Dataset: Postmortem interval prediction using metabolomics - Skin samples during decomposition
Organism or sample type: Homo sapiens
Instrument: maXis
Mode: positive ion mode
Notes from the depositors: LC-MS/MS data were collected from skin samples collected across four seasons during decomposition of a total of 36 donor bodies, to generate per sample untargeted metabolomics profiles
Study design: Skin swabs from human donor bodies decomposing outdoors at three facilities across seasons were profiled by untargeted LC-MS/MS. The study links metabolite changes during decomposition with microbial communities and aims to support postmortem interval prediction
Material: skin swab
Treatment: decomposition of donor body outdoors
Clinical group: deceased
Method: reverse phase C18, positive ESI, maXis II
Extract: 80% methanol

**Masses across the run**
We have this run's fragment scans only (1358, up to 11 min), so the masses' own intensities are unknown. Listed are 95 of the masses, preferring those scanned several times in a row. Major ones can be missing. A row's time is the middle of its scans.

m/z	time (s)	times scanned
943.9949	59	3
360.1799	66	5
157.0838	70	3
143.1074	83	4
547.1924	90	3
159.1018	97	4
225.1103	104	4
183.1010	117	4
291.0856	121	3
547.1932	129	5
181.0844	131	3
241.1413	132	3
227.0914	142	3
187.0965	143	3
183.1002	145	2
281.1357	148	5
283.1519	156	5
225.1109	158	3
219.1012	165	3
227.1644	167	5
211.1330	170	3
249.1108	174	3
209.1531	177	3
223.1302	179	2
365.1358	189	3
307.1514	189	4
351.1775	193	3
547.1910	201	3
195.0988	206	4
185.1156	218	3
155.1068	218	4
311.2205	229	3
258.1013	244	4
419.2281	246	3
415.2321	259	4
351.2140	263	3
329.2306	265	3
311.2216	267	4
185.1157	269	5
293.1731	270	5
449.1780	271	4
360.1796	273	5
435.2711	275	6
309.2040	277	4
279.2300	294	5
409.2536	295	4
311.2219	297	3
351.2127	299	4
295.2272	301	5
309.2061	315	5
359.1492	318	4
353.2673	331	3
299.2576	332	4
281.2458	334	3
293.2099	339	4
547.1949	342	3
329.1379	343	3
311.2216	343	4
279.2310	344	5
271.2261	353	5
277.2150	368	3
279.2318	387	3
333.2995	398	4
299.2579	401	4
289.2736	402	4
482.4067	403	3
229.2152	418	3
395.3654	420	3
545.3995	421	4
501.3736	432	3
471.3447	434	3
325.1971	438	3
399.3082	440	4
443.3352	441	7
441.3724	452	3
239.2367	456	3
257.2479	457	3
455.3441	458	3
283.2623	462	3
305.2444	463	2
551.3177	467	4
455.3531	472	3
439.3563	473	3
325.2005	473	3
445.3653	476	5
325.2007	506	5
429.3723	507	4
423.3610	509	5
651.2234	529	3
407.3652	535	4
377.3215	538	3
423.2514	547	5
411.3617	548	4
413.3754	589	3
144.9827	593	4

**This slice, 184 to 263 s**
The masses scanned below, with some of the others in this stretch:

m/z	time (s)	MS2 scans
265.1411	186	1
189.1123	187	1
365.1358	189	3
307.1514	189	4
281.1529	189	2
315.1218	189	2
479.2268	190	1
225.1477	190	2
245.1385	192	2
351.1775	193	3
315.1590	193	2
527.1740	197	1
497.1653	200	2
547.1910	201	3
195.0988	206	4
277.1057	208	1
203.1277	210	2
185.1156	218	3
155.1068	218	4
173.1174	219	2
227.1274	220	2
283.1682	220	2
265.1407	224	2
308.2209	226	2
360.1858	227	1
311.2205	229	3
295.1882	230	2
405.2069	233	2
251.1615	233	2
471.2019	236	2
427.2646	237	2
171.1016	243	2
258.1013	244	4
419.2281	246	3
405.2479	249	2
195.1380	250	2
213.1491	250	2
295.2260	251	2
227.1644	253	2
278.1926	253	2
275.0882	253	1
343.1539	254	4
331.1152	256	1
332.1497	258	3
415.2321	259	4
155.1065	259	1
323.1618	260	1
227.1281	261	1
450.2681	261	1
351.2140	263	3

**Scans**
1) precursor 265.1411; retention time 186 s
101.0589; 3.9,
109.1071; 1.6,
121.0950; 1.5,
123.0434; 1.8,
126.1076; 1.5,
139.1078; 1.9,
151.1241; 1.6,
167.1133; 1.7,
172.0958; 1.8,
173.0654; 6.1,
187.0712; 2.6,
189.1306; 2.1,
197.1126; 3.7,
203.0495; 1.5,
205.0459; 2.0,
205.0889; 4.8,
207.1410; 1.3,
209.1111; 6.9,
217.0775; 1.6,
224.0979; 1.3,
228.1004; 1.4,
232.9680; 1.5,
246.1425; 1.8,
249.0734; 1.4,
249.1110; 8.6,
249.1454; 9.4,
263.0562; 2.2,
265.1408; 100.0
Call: Ion formula probably C15H21O4+. This scan alone may not settle the call.

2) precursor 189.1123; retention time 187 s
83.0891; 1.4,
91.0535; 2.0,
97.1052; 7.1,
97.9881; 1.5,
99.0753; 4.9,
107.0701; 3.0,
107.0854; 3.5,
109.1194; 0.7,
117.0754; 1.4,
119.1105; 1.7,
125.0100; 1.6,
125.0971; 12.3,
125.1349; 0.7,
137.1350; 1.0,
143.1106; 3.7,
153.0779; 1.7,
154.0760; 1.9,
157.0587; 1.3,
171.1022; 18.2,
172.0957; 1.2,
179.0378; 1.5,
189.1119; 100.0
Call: Ion C9H17O4+, likely [M+H]+ of C9H16O4; structure open. This scan alone may not settle the call.
Fragment ions: 91.0535 C7H7+; 107.0701 C4H11O3+ (loss of C5H6O); 107.0854 C8H11+; 125.0971 C8H13O+ (loss of CH2O2 + H2O); 171.1022 C9H15O3+ (loss of H2O); 189.1119 C9H17O4+ precursor
Structure candidates for C9H16O4 [M+H]+, most likely first: Azelaic acid, O=C(O)CCCCCCCC(=O)O (13%); 2-(1-hydroxy-2-methylpropyl)oxolane-2-carboxylic acid, CC(C)C(O)C1(C(=O)O)CCCO1 (6%); other (81%)

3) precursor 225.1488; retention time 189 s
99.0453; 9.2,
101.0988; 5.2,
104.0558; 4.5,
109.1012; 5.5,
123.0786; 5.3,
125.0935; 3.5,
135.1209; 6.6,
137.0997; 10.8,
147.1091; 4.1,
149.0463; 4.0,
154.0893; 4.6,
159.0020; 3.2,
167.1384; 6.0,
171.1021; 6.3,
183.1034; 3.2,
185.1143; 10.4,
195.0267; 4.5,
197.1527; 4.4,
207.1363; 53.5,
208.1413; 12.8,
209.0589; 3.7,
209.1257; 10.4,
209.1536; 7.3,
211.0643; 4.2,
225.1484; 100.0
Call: Ion C13H21O3+, likely [M+H]+ of C13H20O3; structure open. This scan alone may not settle the call.
Fragment ions: 99.0453 C5H7O2+ (loss of C8H14O); 109.1012 C8H13+ (loss of C5H8O3); 171.1021 C9H15O3+ (loss of C4H6); 183.1034 C10H15O3+ (loss of C3H6); 197.1527 C12H21O2+ (loss of CO); 207.1363 C13H19O2+ (loss of H2O); 225.1484 C13H21O3+ precursor

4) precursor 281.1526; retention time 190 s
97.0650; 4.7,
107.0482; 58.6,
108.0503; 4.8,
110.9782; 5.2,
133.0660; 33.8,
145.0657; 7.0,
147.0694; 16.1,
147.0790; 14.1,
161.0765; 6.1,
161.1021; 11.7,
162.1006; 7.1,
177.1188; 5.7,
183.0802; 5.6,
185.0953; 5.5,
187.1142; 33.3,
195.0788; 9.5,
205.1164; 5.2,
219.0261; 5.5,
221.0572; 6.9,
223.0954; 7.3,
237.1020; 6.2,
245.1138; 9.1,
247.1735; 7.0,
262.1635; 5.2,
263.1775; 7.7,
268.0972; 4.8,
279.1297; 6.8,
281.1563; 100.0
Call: Ion formula probably C19H21O2+.

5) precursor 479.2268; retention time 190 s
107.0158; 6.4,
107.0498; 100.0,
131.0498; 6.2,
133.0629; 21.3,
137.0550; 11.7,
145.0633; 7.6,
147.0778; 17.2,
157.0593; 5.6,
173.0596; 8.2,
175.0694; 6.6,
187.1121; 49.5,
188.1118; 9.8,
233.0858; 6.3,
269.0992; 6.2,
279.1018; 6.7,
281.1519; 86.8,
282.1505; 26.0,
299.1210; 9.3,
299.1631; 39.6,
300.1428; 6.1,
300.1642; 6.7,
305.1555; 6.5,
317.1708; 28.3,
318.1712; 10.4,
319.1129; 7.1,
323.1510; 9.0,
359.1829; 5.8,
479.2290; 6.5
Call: Ion C25H35O9+, likely [M+H]+ of C25H34O9; structure open. This scan alone may not settle the call.
Fragment ions: 107.0498 C7H7O+; 131.0498 C9H7O+; 145.0633 C10H9O+; 173.0596 C11H9O2+; 187.1121 C13H15O+; 269.0992 C13H17O6+; 281.1519 C19H21O2+ (loss of C6H14O7); 299.1631 C19H23O3+ (loss of C6H12O6); 323.1510 C17H23O6+ (loss of C8H12O3); 359.1829 C21H27O5+ (loss of C4H8O4); 479.2290 C25H35O9+ precursor
Structure candidates for C25H34O9 [M+H]+, most likely first: OCC1OC(OC(CCc2ccc(O)cc2)CC(O)CCc2ccc(O)cc2)C(O)C(O)C1O (21%); OCC1OC(OC(CCc2ccc(O)cc2)C(O)CCCc2ccc(O)cc2)C(O)C(O)C1O (6%); other (73%)

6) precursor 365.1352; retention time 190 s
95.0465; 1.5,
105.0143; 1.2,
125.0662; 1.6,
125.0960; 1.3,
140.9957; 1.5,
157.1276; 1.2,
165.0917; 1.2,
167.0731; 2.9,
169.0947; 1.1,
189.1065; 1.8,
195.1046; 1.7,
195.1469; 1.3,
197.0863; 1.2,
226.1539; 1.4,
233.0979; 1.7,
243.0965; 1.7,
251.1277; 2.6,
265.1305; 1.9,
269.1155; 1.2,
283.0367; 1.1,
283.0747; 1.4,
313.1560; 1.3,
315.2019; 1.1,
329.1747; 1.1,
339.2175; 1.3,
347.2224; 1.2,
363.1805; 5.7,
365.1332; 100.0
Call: The ion is C20H22NaO5+. Another ion of the same compound would help confirm this.

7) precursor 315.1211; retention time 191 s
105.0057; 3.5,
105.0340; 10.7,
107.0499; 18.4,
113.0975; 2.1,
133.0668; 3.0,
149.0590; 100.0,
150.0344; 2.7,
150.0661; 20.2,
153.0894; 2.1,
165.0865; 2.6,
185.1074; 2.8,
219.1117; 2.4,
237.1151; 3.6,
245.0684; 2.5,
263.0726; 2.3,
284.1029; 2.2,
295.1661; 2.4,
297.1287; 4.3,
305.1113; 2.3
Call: [M+H]+ of C18H18O5, probably Diethylene glycol dibenzoate, O=C(OCCOCCOC(=O)c1ccccc1)c1ccccc1.
Fragment ions: 105.0340 C7H5O+ benzoyl; 107.0499 C7H7O+ (*C(=O)c1ccccc1); 149.0590 C9H9O2+ (*CCOC(=O)c1ccccc1)
Structure candidates for C18H18O5 [M+H]+, most likely first: Diethylene glycol dibenzoate, O=C(OCCOCCOC(=O)c1ccccc1)c1ccccc1 (86%); other (14%)

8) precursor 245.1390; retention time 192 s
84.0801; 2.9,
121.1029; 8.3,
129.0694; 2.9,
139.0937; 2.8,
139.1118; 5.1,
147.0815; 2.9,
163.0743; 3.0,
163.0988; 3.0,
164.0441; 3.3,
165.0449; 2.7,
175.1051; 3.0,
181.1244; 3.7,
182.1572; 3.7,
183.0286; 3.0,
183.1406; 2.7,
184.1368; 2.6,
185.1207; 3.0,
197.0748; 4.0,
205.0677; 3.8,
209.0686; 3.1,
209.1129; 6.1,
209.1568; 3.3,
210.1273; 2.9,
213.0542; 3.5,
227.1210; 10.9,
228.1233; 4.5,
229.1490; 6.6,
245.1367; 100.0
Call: Precursor loses CH2O2 + H2O to 181.1244. Fragments with one fitting formula: 121.1029 C9H13+, 84.0801 C5H10N+. Commonly read as 84.0801 (lysine or pipecolate immonium), though other structures fit. No formula scored well. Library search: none.

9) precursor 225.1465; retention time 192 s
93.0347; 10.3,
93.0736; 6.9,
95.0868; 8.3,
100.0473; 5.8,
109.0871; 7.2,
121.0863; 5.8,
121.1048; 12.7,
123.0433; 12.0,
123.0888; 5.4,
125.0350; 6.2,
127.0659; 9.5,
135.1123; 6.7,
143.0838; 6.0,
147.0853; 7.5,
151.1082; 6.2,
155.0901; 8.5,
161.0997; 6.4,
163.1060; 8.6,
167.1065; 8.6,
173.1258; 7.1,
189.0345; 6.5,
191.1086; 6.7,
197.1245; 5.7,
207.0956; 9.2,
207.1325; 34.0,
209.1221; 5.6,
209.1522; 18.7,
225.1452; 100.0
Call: No formula scored well. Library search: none.

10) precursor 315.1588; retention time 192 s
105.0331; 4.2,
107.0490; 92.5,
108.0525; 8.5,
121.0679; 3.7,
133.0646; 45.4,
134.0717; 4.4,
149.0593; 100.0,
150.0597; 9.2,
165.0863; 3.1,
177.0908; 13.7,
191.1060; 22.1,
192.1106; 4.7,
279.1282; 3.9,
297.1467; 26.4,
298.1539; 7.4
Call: [M+H]+ of C19H22O4; probably Platyphyllonol, O=C(CCc1ccc(O)cc1)CC(O)CCc1ccc(O)cc1 or a near isomer. Class: Diarylheptanoids.
Fragment ions: 105.0331 C7H5O+; 107.0490 C7H7O+; 133.0646 C9H9O+ (loss of C10H14O3); 149.0593 C9H9O2+ (loss of C10H14O2); 177.0908 C11H13O2+ (loss of C8H10O2); 191.1060 C12H15O2+ (loss of C7H8O2); 297.1467 C19H21O3+ (loss of H2O)
Structure candidates for C19H22O4 [M+H]+, most likely first: Platyphyllonol, O=C(CCc1ccc(O)cc1)CC(O)CCc1ccc(O)cc1 (21%); other (79%)

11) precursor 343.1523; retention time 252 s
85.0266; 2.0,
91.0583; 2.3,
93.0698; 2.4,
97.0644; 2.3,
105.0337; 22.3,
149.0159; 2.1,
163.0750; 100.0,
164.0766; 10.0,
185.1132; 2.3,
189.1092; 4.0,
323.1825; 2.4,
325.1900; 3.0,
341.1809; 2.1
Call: [M+H]+ of C20H22O5; best candidate, uncertain: Di(propylene glycol) dibenzoate, CC(COCC(C)OC(=O)c1ccccc1)OC(=O)c1ccccc1. This scan alone may not settle the call.
Fragment ions: 105.0337 C7H5O+; 163.0750 C10H11O2+ (loss of C10H12O3)
Structure candidates for C20H22O5 [M+H]+, most likely first: Di(propylene glycol) dibenzoate, CC(COCC(C)OC(=O)c1ccccc1)OC(=O)c1ccccc1 (59%); 2-(2-benzoyloxypropoxy)propyl benzoate, CC(COC(=O)c1ccccc1)OCC(C)OC(=O)c1ccccc1 (3%); other (38%)

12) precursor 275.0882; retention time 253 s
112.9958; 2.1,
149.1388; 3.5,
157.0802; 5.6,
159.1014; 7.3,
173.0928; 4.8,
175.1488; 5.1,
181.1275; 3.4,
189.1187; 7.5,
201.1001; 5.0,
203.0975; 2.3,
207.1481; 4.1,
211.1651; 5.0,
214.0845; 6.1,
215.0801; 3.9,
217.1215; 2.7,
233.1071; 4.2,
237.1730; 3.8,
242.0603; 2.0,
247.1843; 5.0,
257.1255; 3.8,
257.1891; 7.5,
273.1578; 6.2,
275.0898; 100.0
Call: The ion is C13H16NaO5+. Another ion of the same compound would help confirm this.

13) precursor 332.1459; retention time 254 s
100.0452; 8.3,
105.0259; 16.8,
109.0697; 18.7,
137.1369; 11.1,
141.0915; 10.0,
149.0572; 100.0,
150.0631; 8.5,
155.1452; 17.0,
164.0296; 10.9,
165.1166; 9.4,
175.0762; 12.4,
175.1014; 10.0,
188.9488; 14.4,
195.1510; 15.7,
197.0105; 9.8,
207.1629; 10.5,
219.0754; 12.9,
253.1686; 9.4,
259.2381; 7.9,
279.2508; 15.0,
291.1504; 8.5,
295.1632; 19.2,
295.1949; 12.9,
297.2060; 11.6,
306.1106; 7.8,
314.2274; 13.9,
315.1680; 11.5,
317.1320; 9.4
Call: The ion is C18H22NO5+. This scan alone may not settle the call.

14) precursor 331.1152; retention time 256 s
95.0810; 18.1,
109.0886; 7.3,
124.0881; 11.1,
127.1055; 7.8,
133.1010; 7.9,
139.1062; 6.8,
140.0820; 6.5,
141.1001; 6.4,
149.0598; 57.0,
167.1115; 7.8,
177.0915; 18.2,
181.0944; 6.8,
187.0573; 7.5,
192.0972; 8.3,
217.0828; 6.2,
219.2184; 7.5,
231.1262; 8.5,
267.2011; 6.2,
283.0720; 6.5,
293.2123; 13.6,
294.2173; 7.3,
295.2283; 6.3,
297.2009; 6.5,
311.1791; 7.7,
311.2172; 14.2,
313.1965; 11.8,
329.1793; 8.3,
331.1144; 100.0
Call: Ion formula probably C18H19O6+. This scan alone may not settle the call.

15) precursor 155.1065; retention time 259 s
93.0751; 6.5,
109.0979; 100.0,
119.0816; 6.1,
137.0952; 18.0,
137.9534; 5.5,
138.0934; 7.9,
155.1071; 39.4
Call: The ion is C9H15O2+. This scan alone may not settle the call.

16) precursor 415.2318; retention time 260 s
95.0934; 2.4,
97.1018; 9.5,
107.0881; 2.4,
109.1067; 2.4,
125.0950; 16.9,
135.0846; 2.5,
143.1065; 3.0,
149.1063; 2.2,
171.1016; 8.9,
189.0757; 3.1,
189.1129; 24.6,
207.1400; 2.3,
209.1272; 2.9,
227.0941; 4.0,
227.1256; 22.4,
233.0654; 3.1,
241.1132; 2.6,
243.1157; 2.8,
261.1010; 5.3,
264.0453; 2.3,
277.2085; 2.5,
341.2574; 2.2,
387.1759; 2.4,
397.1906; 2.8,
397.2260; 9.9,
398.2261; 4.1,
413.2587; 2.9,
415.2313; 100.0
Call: Ion formula probably C21H35O8+.
Fragment ions: 97.1018 C7H13+; 125.0950 C8H13O+; 143.1065 C8H15O2+; 171.1016 C9H15O3+; 189.0757 C8H13O5+; 189.1129 C9H17O4+; 207.1400 C13H19O2+; 227.1256 C12H19O4+ (loss of C9H16O4); 233.0654 C9H13O7+ (loss of C12H22O); 397.2260 C21H33O7+ (loss of H2O); 415.2313 C21H35O8+ precursor

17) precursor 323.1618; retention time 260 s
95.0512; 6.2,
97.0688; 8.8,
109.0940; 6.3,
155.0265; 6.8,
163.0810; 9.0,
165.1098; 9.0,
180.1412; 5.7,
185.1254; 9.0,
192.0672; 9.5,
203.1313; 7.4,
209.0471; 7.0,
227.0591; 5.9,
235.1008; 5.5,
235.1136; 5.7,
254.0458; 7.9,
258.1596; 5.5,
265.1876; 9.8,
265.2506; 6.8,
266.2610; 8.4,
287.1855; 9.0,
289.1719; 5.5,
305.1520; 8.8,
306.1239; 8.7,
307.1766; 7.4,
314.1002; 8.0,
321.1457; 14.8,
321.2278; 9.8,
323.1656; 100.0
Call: Precursor loses H2O to 305.1520, HCl to 287.1855. No formula scored well. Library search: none.

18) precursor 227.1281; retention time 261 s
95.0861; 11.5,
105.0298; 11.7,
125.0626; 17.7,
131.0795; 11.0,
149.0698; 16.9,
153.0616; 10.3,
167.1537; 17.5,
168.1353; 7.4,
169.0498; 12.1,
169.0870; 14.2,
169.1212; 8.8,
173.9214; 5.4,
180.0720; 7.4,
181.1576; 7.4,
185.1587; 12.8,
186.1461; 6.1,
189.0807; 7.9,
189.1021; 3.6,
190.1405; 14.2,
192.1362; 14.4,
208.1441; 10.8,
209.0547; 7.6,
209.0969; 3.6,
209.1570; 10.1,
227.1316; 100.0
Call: Precursor loses C5H8O4 to 95.0861. Fragments with one fitting formula: 95.0861 C7H11+. No formula scored well. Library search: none.

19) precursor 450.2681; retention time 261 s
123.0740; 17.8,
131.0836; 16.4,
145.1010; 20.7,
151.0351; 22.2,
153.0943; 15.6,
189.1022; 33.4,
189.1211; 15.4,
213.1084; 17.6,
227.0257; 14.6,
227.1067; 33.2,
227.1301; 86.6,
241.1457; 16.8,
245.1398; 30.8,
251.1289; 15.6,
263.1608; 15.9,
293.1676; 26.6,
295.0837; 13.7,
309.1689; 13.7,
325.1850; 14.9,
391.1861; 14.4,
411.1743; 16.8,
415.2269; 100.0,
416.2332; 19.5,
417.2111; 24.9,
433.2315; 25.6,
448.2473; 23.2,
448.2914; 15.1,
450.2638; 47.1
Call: The ion is C21H40NO9+. This scan alone may not settle the call.

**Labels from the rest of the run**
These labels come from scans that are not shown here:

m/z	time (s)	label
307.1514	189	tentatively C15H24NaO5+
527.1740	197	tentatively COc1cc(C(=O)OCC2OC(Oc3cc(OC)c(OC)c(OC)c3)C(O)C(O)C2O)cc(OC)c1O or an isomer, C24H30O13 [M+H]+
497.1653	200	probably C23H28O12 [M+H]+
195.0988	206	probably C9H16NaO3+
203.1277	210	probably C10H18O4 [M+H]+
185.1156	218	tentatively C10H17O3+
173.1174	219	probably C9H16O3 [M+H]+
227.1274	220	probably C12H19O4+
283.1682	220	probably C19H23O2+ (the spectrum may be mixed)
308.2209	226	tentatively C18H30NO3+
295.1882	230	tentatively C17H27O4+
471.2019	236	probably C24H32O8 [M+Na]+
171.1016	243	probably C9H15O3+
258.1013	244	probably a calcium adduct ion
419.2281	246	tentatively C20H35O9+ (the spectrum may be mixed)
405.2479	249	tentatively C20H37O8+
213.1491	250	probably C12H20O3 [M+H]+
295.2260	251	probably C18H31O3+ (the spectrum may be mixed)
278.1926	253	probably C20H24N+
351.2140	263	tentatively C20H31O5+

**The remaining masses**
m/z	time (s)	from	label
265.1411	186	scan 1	tentatively C15H21O4+
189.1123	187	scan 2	probably C9H16O4 [M+H]+
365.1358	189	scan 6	probably C20H22NaO5+
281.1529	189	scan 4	tentatively C19H21O2+
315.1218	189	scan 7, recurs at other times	likely Diethylene glycol dibenzoate, C18H18O5 [M+H]+, usually a lab contaminant (perhaps background, or a peak's tail)
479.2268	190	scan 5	probably C25H34O9 [M+H]+
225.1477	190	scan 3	probably C13H20O3 [M+H]+
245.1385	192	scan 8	unknown
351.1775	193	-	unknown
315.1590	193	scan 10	likely Platyphyllonol or an isomer, C19H22O4 [M+H]+
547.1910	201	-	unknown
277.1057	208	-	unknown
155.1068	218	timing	probably [M+H-H2O]+ of the molecule that gives 173.1174 (C9H16O3)
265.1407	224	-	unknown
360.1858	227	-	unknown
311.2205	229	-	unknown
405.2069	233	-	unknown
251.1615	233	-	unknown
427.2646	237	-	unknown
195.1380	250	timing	probably [M+H-H2O]+ of the molecule that gives 213.1491 (C12H20O3)
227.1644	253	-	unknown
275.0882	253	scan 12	probably C13H16NaO5+
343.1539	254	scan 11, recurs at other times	tentatively Di(propylene glycol) dibenzoate, C20H22O5 [M+H]+, usually a lab contaminant (perhaps background, or a peak's tail)
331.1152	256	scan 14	tentatively C18H19O6+
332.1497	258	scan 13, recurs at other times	probably C18H22NO5+ (perhaps background, or a peak's tail)
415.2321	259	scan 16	tentatively C21H35O8+
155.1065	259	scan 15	probably C9H15O2+
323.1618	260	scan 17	unknown
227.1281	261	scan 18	unknown
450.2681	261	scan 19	probably C21H40NO9+

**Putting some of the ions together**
- At 219 s, 2 masses probably come from one molecule, C9H16O3: 173.1174 [M+H]+ and 155.1068 [M+H-H2O]+.
- At 250 s, 2 masses probably come from one molecule, C12H20O3: 213.1491 [M+H]+ and 195.1380 [M+H-H2O]+.